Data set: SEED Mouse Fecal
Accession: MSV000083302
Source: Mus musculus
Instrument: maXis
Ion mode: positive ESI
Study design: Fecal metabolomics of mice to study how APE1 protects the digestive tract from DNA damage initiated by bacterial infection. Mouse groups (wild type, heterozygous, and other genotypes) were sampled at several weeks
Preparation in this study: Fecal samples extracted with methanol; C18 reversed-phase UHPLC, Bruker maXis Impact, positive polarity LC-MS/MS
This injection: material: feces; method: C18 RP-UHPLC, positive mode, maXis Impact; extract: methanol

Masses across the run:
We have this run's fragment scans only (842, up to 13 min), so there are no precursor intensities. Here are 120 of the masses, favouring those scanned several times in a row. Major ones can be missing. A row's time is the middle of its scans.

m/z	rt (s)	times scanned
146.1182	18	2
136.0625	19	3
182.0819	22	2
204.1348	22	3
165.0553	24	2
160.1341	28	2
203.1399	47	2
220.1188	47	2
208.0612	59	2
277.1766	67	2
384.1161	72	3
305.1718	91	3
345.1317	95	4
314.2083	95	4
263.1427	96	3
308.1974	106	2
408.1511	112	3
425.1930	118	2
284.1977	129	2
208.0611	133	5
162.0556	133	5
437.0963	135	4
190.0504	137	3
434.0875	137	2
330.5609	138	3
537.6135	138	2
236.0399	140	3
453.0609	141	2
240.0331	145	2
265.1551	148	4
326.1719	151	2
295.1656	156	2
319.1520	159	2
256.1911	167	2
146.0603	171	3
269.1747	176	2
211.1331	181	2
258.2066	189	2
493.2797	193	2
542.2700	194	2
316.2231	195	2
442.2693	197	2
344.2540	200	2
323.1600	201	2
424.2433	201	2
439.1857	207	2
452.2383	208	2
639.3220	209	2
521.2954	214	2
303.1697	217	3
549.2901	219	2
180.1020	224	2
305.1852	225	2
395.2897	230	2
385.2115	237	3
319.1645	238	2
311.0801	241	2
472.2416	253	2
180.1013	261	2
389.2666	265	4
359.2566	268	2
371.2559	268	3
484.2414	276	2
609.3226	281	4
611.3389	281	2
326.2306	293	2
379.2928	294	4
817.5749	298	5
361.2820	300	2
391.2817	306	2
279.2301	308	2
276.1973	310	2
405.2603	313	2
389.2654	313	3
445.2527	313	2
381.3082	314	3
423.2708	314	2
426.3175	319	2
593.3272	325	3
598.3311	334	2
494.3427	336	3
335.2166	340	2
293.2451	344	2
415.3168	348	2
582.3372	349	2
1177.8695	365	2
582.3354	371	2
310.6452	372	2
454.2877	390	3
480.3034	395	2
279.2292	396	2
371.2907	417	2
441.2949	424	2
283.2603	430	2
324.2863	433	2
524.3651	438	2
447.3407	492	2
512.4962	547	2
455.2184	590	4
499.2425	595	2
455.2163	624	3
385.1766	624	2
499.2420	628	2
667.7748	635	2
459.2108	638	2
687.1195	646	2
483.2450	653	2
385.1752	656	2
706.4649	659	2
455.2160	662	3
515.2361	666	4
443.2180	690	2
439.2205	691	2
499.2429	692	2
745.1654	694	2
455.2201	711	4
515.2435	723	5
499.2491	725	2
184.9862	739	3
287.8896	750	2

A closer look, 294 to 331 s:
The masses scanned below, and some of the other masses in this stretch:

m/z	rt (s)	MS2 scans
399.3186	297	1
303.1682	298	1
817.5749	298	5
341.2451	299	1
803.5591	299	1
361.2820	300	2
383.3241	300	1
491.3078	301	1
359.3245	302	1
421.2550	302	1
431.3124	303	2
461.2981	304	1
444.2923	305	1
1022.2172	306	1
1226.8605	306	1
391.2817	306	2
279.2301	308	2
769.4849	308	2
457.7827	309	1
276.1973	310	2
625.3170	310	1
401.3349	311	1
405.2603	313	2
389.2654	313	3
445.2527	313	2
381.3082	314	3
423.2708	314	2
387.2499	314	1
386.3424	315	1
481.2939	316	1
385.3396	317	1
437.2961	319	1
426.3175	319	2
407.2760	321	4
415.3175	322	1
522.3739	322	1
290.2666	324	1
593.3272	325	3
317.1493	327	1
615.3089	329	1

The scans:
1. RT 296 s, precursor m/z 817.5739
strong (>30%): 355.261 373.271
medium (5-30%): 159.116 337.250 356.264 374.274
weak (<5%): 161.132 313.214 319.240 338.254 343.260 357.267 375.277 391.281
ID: Tentative composition C48H81O10+. (p = 0.72).
Peak formulas, by exact mass: 373.271: C24H37O3+ | 355.261: C24H35O2+ | 337.250: C24H33O+ | 159.116: C12H15+

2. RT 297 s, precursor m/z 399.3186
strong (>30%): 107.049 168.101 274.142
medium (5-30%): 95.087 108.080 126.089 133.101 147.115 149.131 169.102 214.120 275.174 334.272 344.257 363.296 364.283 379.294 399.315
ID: Likely formula C22H42N2O4 ([M+H]+, ion C22H43N2O4+). This scan alone may not settle the call. (p = 0.71).
Peak formulas, by exact mass: 364.283: C22H38NO3+ loss of H2O + NH3 | 363.296: C22H39N2O2+ loss of 2 H2O | 334.272: C21H36NO2+ | 168.101: C9H14NO2+ | 149.131: C11H17+ | 147.115: C11H15+ | 133.101: C10H13+ | 126.089: C7H12NO+ | 108.080: C7H10N+ | 107.049: C7H7O+

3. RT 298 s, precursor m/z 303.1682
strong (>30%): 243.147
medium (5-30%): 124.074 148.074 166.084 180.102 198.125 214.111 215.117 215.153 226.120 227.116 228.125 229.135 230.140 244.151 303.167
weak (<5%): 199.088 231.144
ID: The ion is C17H23N2O3+. (p = 1.00). Likely class: Tetrapyrroles and derivatives.
Peak formulas, by exact mass: 303.167: C17H23N2O3+ precursor | 243.147: C15H19N2O+ loss of C2H4O2 | 229.135: C14H17N2O+ loss of C3H6O2 | 227.116: C14H15N2O+ loss of C3H8O2 | 226.120: C15H16NO+ loss of C2H7NO2 | 215.153: C14H19N2+ loss of C3H4O3 | 215.117: C13H15N2O+ loss of C4H8O2 | 199.088: C12H11N2O+ | 198.125: C14H16N+ | 180.102: C10H14NO2+ | 166.084: C9H12NO2+ | 148.074: C9H10NO+ | 124.074: C7H10NO+

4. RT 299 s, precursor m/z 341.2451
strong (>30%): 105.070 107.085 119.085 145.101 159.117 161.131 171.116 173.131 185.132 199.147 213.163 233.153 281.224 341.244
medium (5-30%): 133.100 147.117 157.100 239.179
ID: The ion is C23H33O2+. (p = 1.00). Likely class: Steroids and steroid derivatives.
Peak formulas, by exact mass: 341.244: C23H33O2+ precursor | 281.224: C21H29+ loss of C2H4O2 | 239.179: C18H23+ | 233.153: C15H21O2+ | 213.163: C16H21+ | 199.147: C15H19+ | 185.132: C14H17+ | 173.131: C13H17+ | 171.116: C13H15+ | 161.131: C12H17+ | 159.117: C12H15+ | 157.100: C12H13+ | 147.117: C11H15+ | 145.101: C11H13+ | 133.100: C10H13+ | 119.085: C9H11+ | 107.085: C8H11+ | 105.070: C8H9+

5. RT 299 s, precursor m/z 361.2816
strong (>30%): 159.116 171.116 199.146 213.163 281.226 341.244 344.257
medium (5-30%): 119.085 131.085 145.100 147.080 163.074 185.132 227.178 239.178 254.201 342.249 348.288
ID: The ion is C22H37N2O2+. This scan alone may not settle the call. (p = 0.94).
Peak formulas, by exact mass: 344.257: C22H34NO2+ loss of NH3 | 281.226: C21H29+ | 227.178: C17H23+ | 213.163: C16H21+ | 185.132: C14H17+ | 171.116: C13H15+ | 163.074: C10H11O2+ | 159.116: C12H15+ | 147.080: C10H11O+ | 145.100: C11H13+ | 131.085: C10H11+ | 119.085: C9H11+

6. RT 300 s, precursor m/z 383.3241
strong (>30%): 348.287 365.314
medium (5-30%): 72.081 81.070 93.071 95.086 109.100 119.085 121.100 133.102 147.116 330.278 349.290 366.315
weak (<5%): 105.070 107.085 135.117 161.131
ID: Likely formula C22H42N2O3 ([M+H]+, ion C22H43N2O3+). (p = 0.85).
Peak formulas, by exact mass: 365.314: C22H41N2O2+ loss of H2O | 348.287: C22H38NO2+ loss of H2O + NH3 | 330.278: C22H36NO+ loss of 2 H2O + NH3 | 161.131: C12H17+ | 147.116: C11H15+ | 133.102: C10H13+ | 121.100: C9H13+ | 119.085: C9H11+ | 109.100: C8H13+ | 107.085: C8H11+ | 95.086: C7H11+ | 93.071: C7H9+ | 81.070: C6H9+ | 72.081: C4H10N+

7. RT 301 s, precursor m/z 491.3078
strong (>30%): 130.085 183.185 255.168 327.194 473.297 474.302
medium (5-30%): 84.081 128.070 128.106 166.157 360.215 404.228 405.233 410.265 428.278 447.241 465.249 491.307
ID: Tentative composition C27H43N2O6+. This scan alone may not settle the call. (p = 0.75).
Peak formulas, by exact mass: 491.307: C27H43N2O6+ precursor | 473.297: C27H41N2O5+ loss of H2O | 428.278: C26H38NO4+ loss of CH5NO2 | 405.233: C22H33N2O5+ loss of C5H10O | 360.215: C21H30NO4+ | 255.168: C13H23N2O3+ | 183.185: C11H23N2+ | 166.157: C11H20N+ | 130.085: C6H12NO2+ | 128.106: C7H14NO+ | 128.070: C6H10NO2+ | 84.081: C5H10N+

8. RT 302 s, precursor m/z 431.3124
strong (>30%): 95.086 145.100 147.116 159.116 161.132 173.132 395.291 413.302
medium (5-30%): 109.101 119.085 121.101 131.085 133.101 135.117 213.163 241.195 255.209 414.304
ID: The ion is C27H43O4+. (p = 1.00). Likely class: Steroids and steroid derivatives.
Peak formulas, by exact mass: 413.302: C27H41O3+ loss of H2O | 395.291: C27H39O2+ loss of 2 H2O | 255.209: C19H27+ | 241.195: C18H25+ | 213.163: C16H21+ | 173.132: C13H17+ | 161.132: C12H17+ | 159.116: C12H15+ | 147.116: C11H15+ | 145.100: C11H13+ | 135.117: C10H15+ | 133.101: C10H13+ | 131.085: C10H11+ | 121.101: C9H13+ | 119.085: C9H11+ | 109.101: C8H13+ | 95.086: C7H11+

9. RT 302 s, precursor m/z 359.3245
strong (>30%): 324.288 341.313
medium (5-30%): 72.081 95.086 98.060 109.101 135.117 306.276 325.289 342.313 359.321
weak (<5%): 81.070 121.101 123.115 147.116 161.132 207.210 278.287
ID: Likely formula C20H42N2O3 ([M+H]+, ion C20H43N2O3+). (p = 0.94).
Possible structures for C20H42N2O3 [M+H]+ (probability): NCCCCNC(=O)CCCCCCCCC(O)CCCCCCO (in silico), p=9% | NCCCCNC(=O)CCCCCCCC(O)CCCCCCCO (in silico), p=7% | not listed, p=84%
Peak formulas, by exact mass: 341.313: C20H41N2O2+ loss of H2O | 324.288: C20H38NO2+ loss of H2O + NH3 | 306.276: C20H36NO+ loss of 2 H2O + NH3 | 161.132: C12H17+ | 135.117: C10H15+ | 123.115: C9H15+ | 121.101: C9H13+ | 109.101: C8H13+ | 98.060: C5H8NO+ | 95.086: C7H11+ | 72.081: C4H10N+

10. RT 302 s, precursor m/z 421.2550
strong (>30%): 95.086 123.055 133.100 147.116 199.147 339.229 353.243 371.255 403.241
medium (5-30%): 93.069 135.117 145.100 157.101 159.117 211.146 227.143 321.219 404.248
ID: The ion is C24H37O6+. This scan alone may not settle the call. (p = 0.96).
Peak formulas, by exact mass: 339.229: C23H31O2+ | 321.219: C23H29O+ | 227.143: C16H19O+ | 211.146: C16H19+ | 199.147: C15H19+ | 159.117: C12H15+ | 157.101: C12H13+ | 147.116: C11H15+ | 145.100: C11H13+ | 135.117: C10H15+ | 133.100: C10H13+ | 95.086: C7H11+ | 93.069: C7H9+

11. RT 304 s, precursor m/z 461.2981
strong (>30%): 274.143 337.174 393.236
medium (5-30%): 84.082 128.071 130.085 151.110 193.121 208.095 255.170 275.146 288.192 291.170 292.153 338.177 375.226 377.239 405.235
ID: Likely formula C26H40N2O5 ([M+H]+, ion C26H41N2O5+). (p = 0.84).
Peak formulas, by exact mass: 405.235: C22H33N2O5+ loss of C4H8 | 393.236: C21H33N2O5+ loss of C5H8 | 377.239: C21H33N2O4+ loss of C5H8O | 375.226: C21H31N2O4+ loss of C5H10O | 337.174: C17H25N2O5+ | 292.153: C16H22NO4+ | 291.170: C16H23N2O3+ | 274.143: C16H20NO3+ | 255.170: C13H23N2O3+ | 208.095: C11H14NO3+ | 193.121: C12H17O2+ | 151.110: C10H15O+ | 130.085: C6H12NO2+ | 128.071: C6H10NO2+ | 84.082: C5H10N+

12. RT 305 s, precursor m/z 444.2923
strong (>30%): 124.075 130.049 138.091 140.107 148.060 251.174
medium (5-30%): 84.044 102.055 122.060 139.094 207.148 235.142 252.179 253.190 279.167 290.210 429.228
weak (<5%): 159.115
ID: [M+H]+ of C23H41NO7; a weak lead is 2-(17-carboxyheptadecanoylamino)pentanedioic acid, O=C(O)CCCCCCCCCCCCCCCCC(=O)NC(CCC(=O)O)C(=O)O or something close to it. (p = 0.51). Likely class: Carboxylic acids and derivatives.
Possible structures for C23H41NO7 [M+H]+ (probability): 2-(17-carboxyheptadecanoylamino)pentanedioic acid, O=C(O)CCCCCCCCCCCCCCCCC(=O)NC(CCC(=O)O)C(=O)O, p=14% | O=C(O)CCC(NC(=O)CCCCCCCC1OC1CCCCCCCCO)C(=O)O (in silico), p=5% | not listed, p=81%
Peak formulas, by exact mass: 159.115: C12H15+ | 148.060: C5H10NO4+ | 140.107: C8H14NO+ | 138.091: C8H12NO+ | 130.049: C5H8NO3+ | 124.075: C7H10NO+ | 122.060: C7H8NO+ | 102.055: C4H8NO2+ | 84.044: C4H6NO+

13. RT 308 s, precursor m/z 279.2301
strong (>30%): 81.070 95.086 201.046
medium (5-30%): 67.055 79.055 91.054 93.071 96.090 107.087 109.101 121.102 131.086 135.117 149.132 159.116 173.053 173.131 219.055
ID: The ion is C18H31O2+. (p = 0.98). Likely class: Fatty Acyls. This scan alone may not settle the call.
Peak formulas, by exact mass: 149.132: C11H17+ | 135.117: C10H15+ | 131.086: C10H11+ | 121.102: C9H13+ | 109.101: C8H13+ | 107.087: C8H11+ | 95.086: C7H11+ | 93.071: C7H9+ | 91.054: C7H7+ | 81.070: C6H9+ | 79.055: C6H7+ | 67.055: C5H7+

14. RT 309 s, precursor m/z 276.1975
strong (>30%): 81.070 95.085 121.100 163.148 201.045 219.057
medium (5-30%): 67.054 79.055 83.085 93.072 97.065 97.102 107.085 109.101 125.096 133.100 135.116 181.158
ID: By mass alone: 97.102 C7H13+, 83.085 C6H11+, 79.055 C6H7+.

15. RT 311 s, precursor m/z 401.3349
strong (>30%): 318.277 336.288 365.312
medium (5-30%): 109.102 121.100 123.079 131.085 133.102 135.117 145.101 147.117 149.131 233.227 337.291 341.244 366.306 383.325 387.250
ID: Formula candidates: C22H45N2O4+, score 0.64. If right, neutral C22H44N2O4, [M+H]+. Under C22H45N2O4+: peaks explained: 383.325 C22H43N2O3+, 365.312 C22H41N2O2+, 336.288 C21H38NO2+, 318.277 C21H36NO+, 149.131 C11H17+, 147.117 C11H15+, 145.101 C11H13+, 135.117 C10H15+, 133.102 C10H13+, 131.085 C10H11+, 123.079 C8H11O+, 121.100 C9H13+, 109.102 C8H13+. Losses from the precursor: H2O to 383.325, 2 H2O to 365.312.

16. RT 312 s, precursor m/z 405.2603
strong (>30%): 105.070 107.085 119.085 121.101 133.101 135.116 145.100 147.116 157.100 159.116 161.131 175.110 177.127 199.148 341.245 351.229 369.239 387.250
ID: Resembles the [M+H-2H2O]+ spectrum of 1beta,3alpha,7alpha-Trihydroxy-5beta-cholan-24-oic Acid (CC(CCC(=O)O)C1CCC2C3C(O)CC4CC(O)CC(O)C4(C)C3CCC12C, m/z 373.2737); the precursor differs by +O2. Ion formula C24H37O5+. Probably two more oxygens; the site is not known. The scaffold is a hypothesis.
Peak formulas, by exact mass: 387.250: C24H35O4+ loss of H2O | 369.239: C24H33O3+ loss of 2 H2O | 351.229: C24H31O2+ loss of 3 H2O | 199.148: C15H19+ | 177.127: C12H17O+ | 175.110: C12H15O+ | 161.131: C12H17+ | 159.116: C12H15+ | 157.100: C12H13+ | 147.116: C11H15+ | 145.100: C11H13+ | 135.116: C10H15+ | 133.101: C10H13+ | 121.101: C9H13+ | 119.085: C9H11+ | 107.085: C8H11+ | 105.070: C8H9+

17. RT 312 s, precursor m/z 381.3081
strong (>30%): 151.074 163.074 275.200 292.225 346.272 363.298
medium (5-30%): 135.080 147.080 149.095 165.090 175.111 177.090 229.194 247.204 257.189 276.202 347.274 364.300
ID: Tentative composition C22H41N2O3+. (p = 0.55).
Peak formulas, by exact mass: 363.298: C22H39N2O2+ loss of H2O | 346.272: C22H36NO2+ loss of H2O + NH3 | 292.225: C18H30NO2+ loss of C4H11NO | 247.204: C17H27O+ | 177.090: C11H13O2+ | 175.111: C12H15O+ | 165.090: C10H13O2+ | 163.074: C10H11O2+ | 151.074: C9H11O2+ | 149.095: C10H13O+ | 147.080: C10H11O+ | 135.080: C9H11O+

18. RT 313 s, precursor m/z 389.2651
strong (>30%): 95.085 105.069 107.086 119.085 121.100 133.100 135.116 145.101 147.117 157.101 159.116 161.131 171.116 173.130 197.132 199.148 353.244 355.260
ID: The ion is C24H37O4+. (p = 0.99). Likely class: Steroids and steroid derivatives.
Peak formulas, by exact mass: 353.244: C24H33O2+ loss of 2 H2O | 199.148: C15H19+ | 197.132: C15H17+ | 173.130: C13H17+ | 171.116: C13H15+ | 161.131: C12H17+ | 159.116: C12H15+ | 157.101: C12H13+ | 147.117: C11H15+ | 145.101: C11H13+ | 135.116: C10H15+ | 133.100: C10H13+ | 121.100: C9H13+ | 119.085: C9H11+ | 107.086: C8H11+ | 105.069: C8H9+ | 95.085: C7H11+

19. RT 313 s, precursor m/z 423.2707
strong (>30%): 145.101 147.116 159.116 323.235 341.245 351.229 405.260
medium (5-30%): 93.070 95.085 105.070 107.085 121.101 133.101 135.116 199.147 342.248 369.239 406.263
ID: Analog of 12-Ketolithocholic acid (CC(CCC(=O)O)C1CCC2C3CCC4CC(O)CCC4(C)C3CC(=O)C12C); mass difference +31.9898, +O2. Formula C24H38O6, [M+H]+. Treat the relationship as a lead only.
Peak formulas, by exact mass: 405.260: C24H37O5+ loss of H2O | 369.239: C24H33O3+ loss of 3 H2O | 351.229: C24H31O2+ | 341.245: C23H33O2+ | 199.147: C15H19+ | 159.116: C12H15+ | 147.116: C11H15+ | 145.101: C11H13+ | 135.116: C10H15+ | 133.101: C10H13+ | 121.101: C9H13+ | 107.085: C8H11+ | 105.070: C8H9+ | 95.085: C7H11+ | 93.070: C7H9+

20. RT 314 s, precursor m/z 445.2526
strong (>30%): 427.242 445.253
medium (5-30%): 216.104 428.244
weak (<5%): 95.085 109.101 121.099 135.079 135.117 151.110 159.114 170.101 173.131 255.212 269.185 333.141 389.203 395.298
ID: Elutes with scan 19, and the two masses fit one molecule, C24H38O6, as [M+H]+ there and [M+Na]+ here. So this ion is probably C24H38NaO6+.
Peak formulas, by exact mass: 445.253: C24H38NaO6+ precursor | 427.242: C24H36NaO5+ loss of H2O | 269.185: C17H26NaO+ | 255.212: C19H27+ | 135.117: C10H15+ | 109.101: C8H13+

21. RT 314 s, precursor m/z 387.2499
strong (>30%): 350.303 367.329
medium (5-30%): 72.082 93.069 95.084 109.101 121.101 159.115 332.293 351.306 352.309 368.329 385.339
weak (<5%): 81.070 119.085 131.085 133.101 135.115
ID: The ion is C24H35O4+. This scan alone may not settle the call. Much of the strong signal is not assigned to this ion.

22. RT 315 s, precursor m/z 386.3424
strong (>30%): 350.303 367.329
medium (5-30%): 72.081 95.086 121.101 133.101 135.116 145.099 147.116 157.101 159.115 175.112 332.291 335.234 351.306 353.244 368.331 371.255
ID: By mass alone: 95.086 C7H11+, 72.081 C4H10N+.

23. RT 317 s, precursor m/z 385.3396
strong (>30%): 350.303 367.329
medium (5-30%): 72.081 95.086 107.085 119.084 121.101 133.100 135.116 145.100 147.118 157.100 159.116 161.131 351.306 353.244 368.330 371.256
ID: Tentative composition C22H45N2O3+. (p = 0.69).
Peak formulas, by exact mass: 367.329: C22H43N2O2+ loss of H2O | 350.303: C22H40NO2+ loss of H2O + NH3 | 161.131: C12H17+ | 159.116: C12H15+ | 157.100: C12H13+ | 147.118: C11H15+ | 145.100: C11H13+ | 135.116: C10H15+ | 133.100: C10H13+ | 121.101: C9H13+ | 119.084: C9H11+ | 107.085: C8H11+ | 95.086: C7H11+ | 72.081: C4H10N+

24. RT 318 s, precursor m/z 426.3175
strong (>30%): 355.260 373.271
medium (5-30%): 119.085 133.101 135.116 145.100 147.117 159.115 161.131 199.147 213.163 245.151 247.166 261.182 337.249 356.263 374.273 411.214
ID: Tentative: cholic acid (C24H40O5, [M+NH4]+), CC(CCC(=O)O)C1CCC2C3C(O)CC4CC(O)CCC4(C)C3CC(O)C12C, or a close isomer. Class: Steroids and steroid derivatives.
Peak formulas, by exact mass: 373.271: C24H37O3+ loss of 2 H2O + NH3 | 355.260: C24H35O2+ | 337.249: C24H33O+ | 213.163: C16H21+ | 199.147: C15H19+ | 161.131: C12H17+ | 159.115: C12H15+ | 147.117: C11H15+ | 145.100: C11H13+ | 135.116: C10H15+ | 133.101: C10H13+ | 119.085: C9H11+

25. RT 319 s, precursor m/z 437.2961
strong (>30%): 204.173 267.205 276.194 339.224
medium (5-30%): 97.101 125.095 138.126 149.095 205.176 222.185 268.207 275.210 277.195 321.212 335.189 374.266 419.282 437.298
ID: Tentative composition C27H42NaO3+. Another ion of the same compound would help confirm this. (p = 0.81).
Peak formulas, by exact mass: 437.298: C27H42NaO3+ precursor | 97.101: C7H13+

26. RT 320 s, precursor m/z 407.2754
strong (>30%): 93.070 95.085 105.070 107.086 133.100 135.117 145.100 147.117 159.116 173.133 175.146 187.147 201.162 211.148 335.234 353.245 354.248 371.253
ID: Tentative composition C24H39O5+. (p = 0.85). Likely class: Steroids and steroid derivatives.
Peak formulas, by exact mass: 371.253: C24H35O3+ loss of 2 H2O | 353.245: C24H33O2+ loss of 3 H2O | 335.234: C24H31O+ | 211.148: C16H19+ | 201.162: C15H21+ | 187.147: C14H19+ | 175.146: C13H19+ | 173.133: C13H17+ | 159.116: C12H15+ | 147.117: C11H15+ | 145.100: C11H13+ | 135.117: C10H15+ | 133.100: C10H13+ | 107.086: C8H11+ | 105.070: C8H9+ | 95.085: C7H11+ | 93.070: C7H9+

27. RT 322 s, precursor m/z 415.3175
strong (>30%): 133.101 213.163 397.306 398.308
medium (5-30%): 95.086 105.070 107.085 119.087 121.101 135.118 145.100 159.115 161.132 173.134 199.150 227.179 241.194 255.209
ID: Likely trihydroxycholestanoic acid, CC(CCCC(C)C1CCC2C3C(O)CC4CC(O)CCC4(C)C3CC(O)C12C)C(=O)O or a close isomer (C27H46O5, [M+H-2H2O]+). (p = 0.82). Likely class: Steroids and steroid derivatives.
Possible structures for C27H46O5 [M+H-2H2O]+ (probability): trihydroxycholestanoic acid, CC(CCCC(C)C1CCC2C3C(O)CC4CC(O)CCC4(C)C3CC(O)C12C)C(=O)O, p=21% | CC(CCCC(C)C1CC(O)C2C3C(O)CC4CC(O)CCC4(C)C3CCC12C)C(=O)O, p=6% | CCC1C(O)C2C(CC(O)C3(C)C(C(C)CC(C)C(=O)O)CCC23)C2(C)CCC(O)CC12, p=4% | not listed, p=69%
Peak formulas, by exact mass: 397.306: C27H41O2+ loss of H2O | 255.209: C19H27+ | 241.194: C18H25+ | 227.179: C17H23+ | 213.163: C16H21+ | 199.150: C15H19+ | 173.134: C13H17+ | 161.132: C12H17+ | 159.115: C12H15+ | 145.100: C11H13+ | 135.118: C10H15+ | 133.101: C10H13+ | 121.101: C9H13+ | 119.087: C9H11+ | 107.085: C8H11+ | 105.070: C8H9+ | 95.086: C7H11+

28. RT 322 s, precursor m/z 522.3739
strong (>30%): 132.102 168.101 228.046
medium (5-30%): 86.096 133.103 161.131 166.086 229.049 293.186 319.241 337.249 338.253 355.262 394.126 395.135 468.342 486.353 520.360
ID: The ion is C30H52NO6+.

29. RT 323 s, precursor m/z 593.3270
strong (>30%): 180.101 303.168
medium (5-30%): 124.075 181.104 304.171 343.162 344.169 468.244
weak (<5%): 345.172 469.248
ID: Tentatively Urobilinogen, CCC1=C(C)C(Cc2[nH]c(Cc3[nH]c(CC4NC(=O)C(C)=C4CC)c(C)c3CCC(=O)O)c(CCC(=O)O)c2C)NC1=O (C33H44N4O6, [M+H]+). (p = 0.59). Likely class: Tetrapyrroles and derivatives. This scan alone may not settle the call.
Possible structures for C33H44N4O6 [M+H]+ (probability): Urobilinogen, CCC1=C(C)C(Cc2[nH]c(Cc3[nH]c(CC4NC(=O)C(C)=C4CC)c(C)c3CCC(=O)O)c(CCC(=O)O)c2C)NC1=O, p=59% | CCC1=C(C)C(Cc2[nH]c(Cc3[nH]c(CC4NC(=O)C(CC)=C4C)c(C)c3CCC(=O)O)c(CCC(=O)O)c2C)NC1=O, p=5% | not listed, p=36%
Peak formulas, by exact mass: 468.244: C26H34N3O5+ | 180.101: C10H14NO2+ | 124.075: C7H10NO+

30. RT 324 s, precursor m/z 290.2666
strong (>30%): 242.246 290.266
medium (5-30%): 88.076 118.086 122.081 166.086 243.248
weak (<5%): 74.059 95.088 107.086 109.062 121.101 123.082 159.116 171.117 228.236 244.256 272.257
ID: Likely formula C16H35NO3 ([M+H]+, ion C16H36NO3+). (p = 0.79). Likely class: Organonitrogen compounds.
Possible structures for C16H35NO3 [M+H]+ (probability): N,N-bis(2-hydroxyethyl)dodecan-1-amine oxide, CCCCCCCCCCCC[N+]([O-])(CCO)CCO, p=46% | not listed, p=54%
Peak formulas, by exact mass: 290.266: C16H36NO3+ precursor | 242.246: C15H32NO+ loss of CH4O2 | 122.081: C4H12NO3+ | 118.086: C5H12NO2+ | 107.086: C8H11+ | 88.076: C4H10NO+

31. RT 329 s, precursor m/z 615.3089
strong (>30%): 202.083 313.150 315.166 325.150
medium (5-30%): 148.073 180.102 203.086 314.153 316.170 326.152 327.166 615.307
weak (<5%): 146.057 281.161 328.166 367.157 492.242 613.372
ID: Appears at about the same time as scan 29, and the two masses fit one molecule, C33H44N4O6, as [M+H]+ there and [M+Na]+ here. Tentatively Urobilinogen, CCC1=C(C)C(Cc2[nH]c(Cc3[nH]c(CC4NC(=O)C(C)=C4CC)c(C)c3CCC(=O)O)c(CCC(=O)O)c2C)NC1=O (C33H44N4O6, [M+Na]+). (p = 0.56). Likely class: Tetrapyrroles and derivatives.
Possible structures for C33H44N4O6 [M+Na]+ (probability): Urobilinogen, CCC1=C(C)C(Cc2[nH]c(Cc3[nH]c(CC4NC(=O)C(C)=C4CC)c(C)c3CCC(=O)O)c(CCC(=O)O)c2C)NC1=O, p=56% | CCC1=C(C)C(Cc2[nH]c(Cc3[nH]c(CC4NC(=O)C(CC)=C4C)c(C)c3CCC(=O)O)c(CCC(=O)O)c2C)NC1=O, p=16% | not listed, p=28%
Peak formulas, by exact mass: 615.307: C33H44N4NaO6+ precursor | 180.102: C10H14NO2+

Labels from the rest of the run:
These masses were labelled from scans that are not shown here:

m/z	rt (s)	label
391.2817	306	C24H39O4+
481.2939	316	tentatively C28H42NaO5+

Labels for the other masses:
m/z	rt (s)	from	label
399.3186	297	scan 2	probably C22H42N2O4 [M+H]+
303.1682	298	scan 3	C17H23N2O3+
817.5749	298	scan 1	tentatively C48H81O10+
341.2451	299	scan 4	C23H33O2+
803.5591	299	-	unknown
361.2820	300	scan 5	probably C22H37N2O2+
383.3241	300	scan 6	probably C22H42N2O3 [M+H]+
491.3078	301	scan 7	tentatively C27H43N2O6+
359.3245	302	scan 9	probably C20H42N2O3 [M+H]+
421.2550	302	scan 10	probably C24H37O6+
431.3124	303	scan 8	C27H43O4+
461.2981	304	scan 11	probably C26H40N2O5 [M+H]+
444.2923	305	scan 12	tentatively 2-(17-carboxyheptadecanoylamino)pentanedioic acid or an isomer, C23H41NO7 [M+H]+
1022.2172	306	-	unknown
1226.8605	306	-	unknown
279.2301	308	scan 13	probably C18H31O2+
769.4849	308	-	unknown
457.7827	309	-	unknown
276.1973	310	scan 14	unknown
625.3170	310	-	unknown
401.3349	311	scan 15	unknown
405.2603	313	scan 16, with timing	probably [M+H-H2O]+ of the molecule that gives 423.2708 (C24H38O6)
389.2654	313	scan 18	C24H37O4+
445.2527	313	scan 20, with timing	probably [M+Na]+ of the molecule that gives 423.2708 (C24H38O6)
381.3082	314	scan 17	tentatively C22H41N2O3+
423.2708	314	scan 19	probably C24H38O6 [M+H]+
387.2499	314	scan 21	probably C24H35O4+ (the spectrum may be mixed)
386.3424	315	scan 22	unknown
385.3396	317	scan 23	tentatively C22H45N2O3+
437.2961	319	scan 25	tentatively C27H42NaO3+
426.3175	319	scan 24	tentatively cholic acid or an isomer, C24H40O5 [M+NH4]+
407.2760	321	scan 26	tentatively C24H39O5+
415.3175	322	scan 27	likely trihydroxycholestanoic acid or an isomer, C27H46O5 [M+H-2H2O]+
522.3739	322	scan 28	probably C30H52NO6+
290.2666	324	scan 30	probably C16H35NO3 [M+H]+
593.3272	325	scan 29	tentatively Urobilinogen, C33H44N4O6 [M+H]+
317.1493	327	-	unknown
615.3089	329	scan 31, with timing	probably [M+Na]+ of the molecule that gives 593.3272 (tentatively Urobilinogen)

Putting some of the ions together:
- At 314 s, 3 masses probably come from one molecule, C24H38O6: 423.2708 [M+H]+, 445.2527 [M+Na]+ and 405.2603 [M+H-H2O]+.
- At 325 s, 2 masses probably come from one molecule, tentatively Urobilinogen (C33H44N4O6): 593.3272 [M+H]+ and 615.3089 [M+Na]+.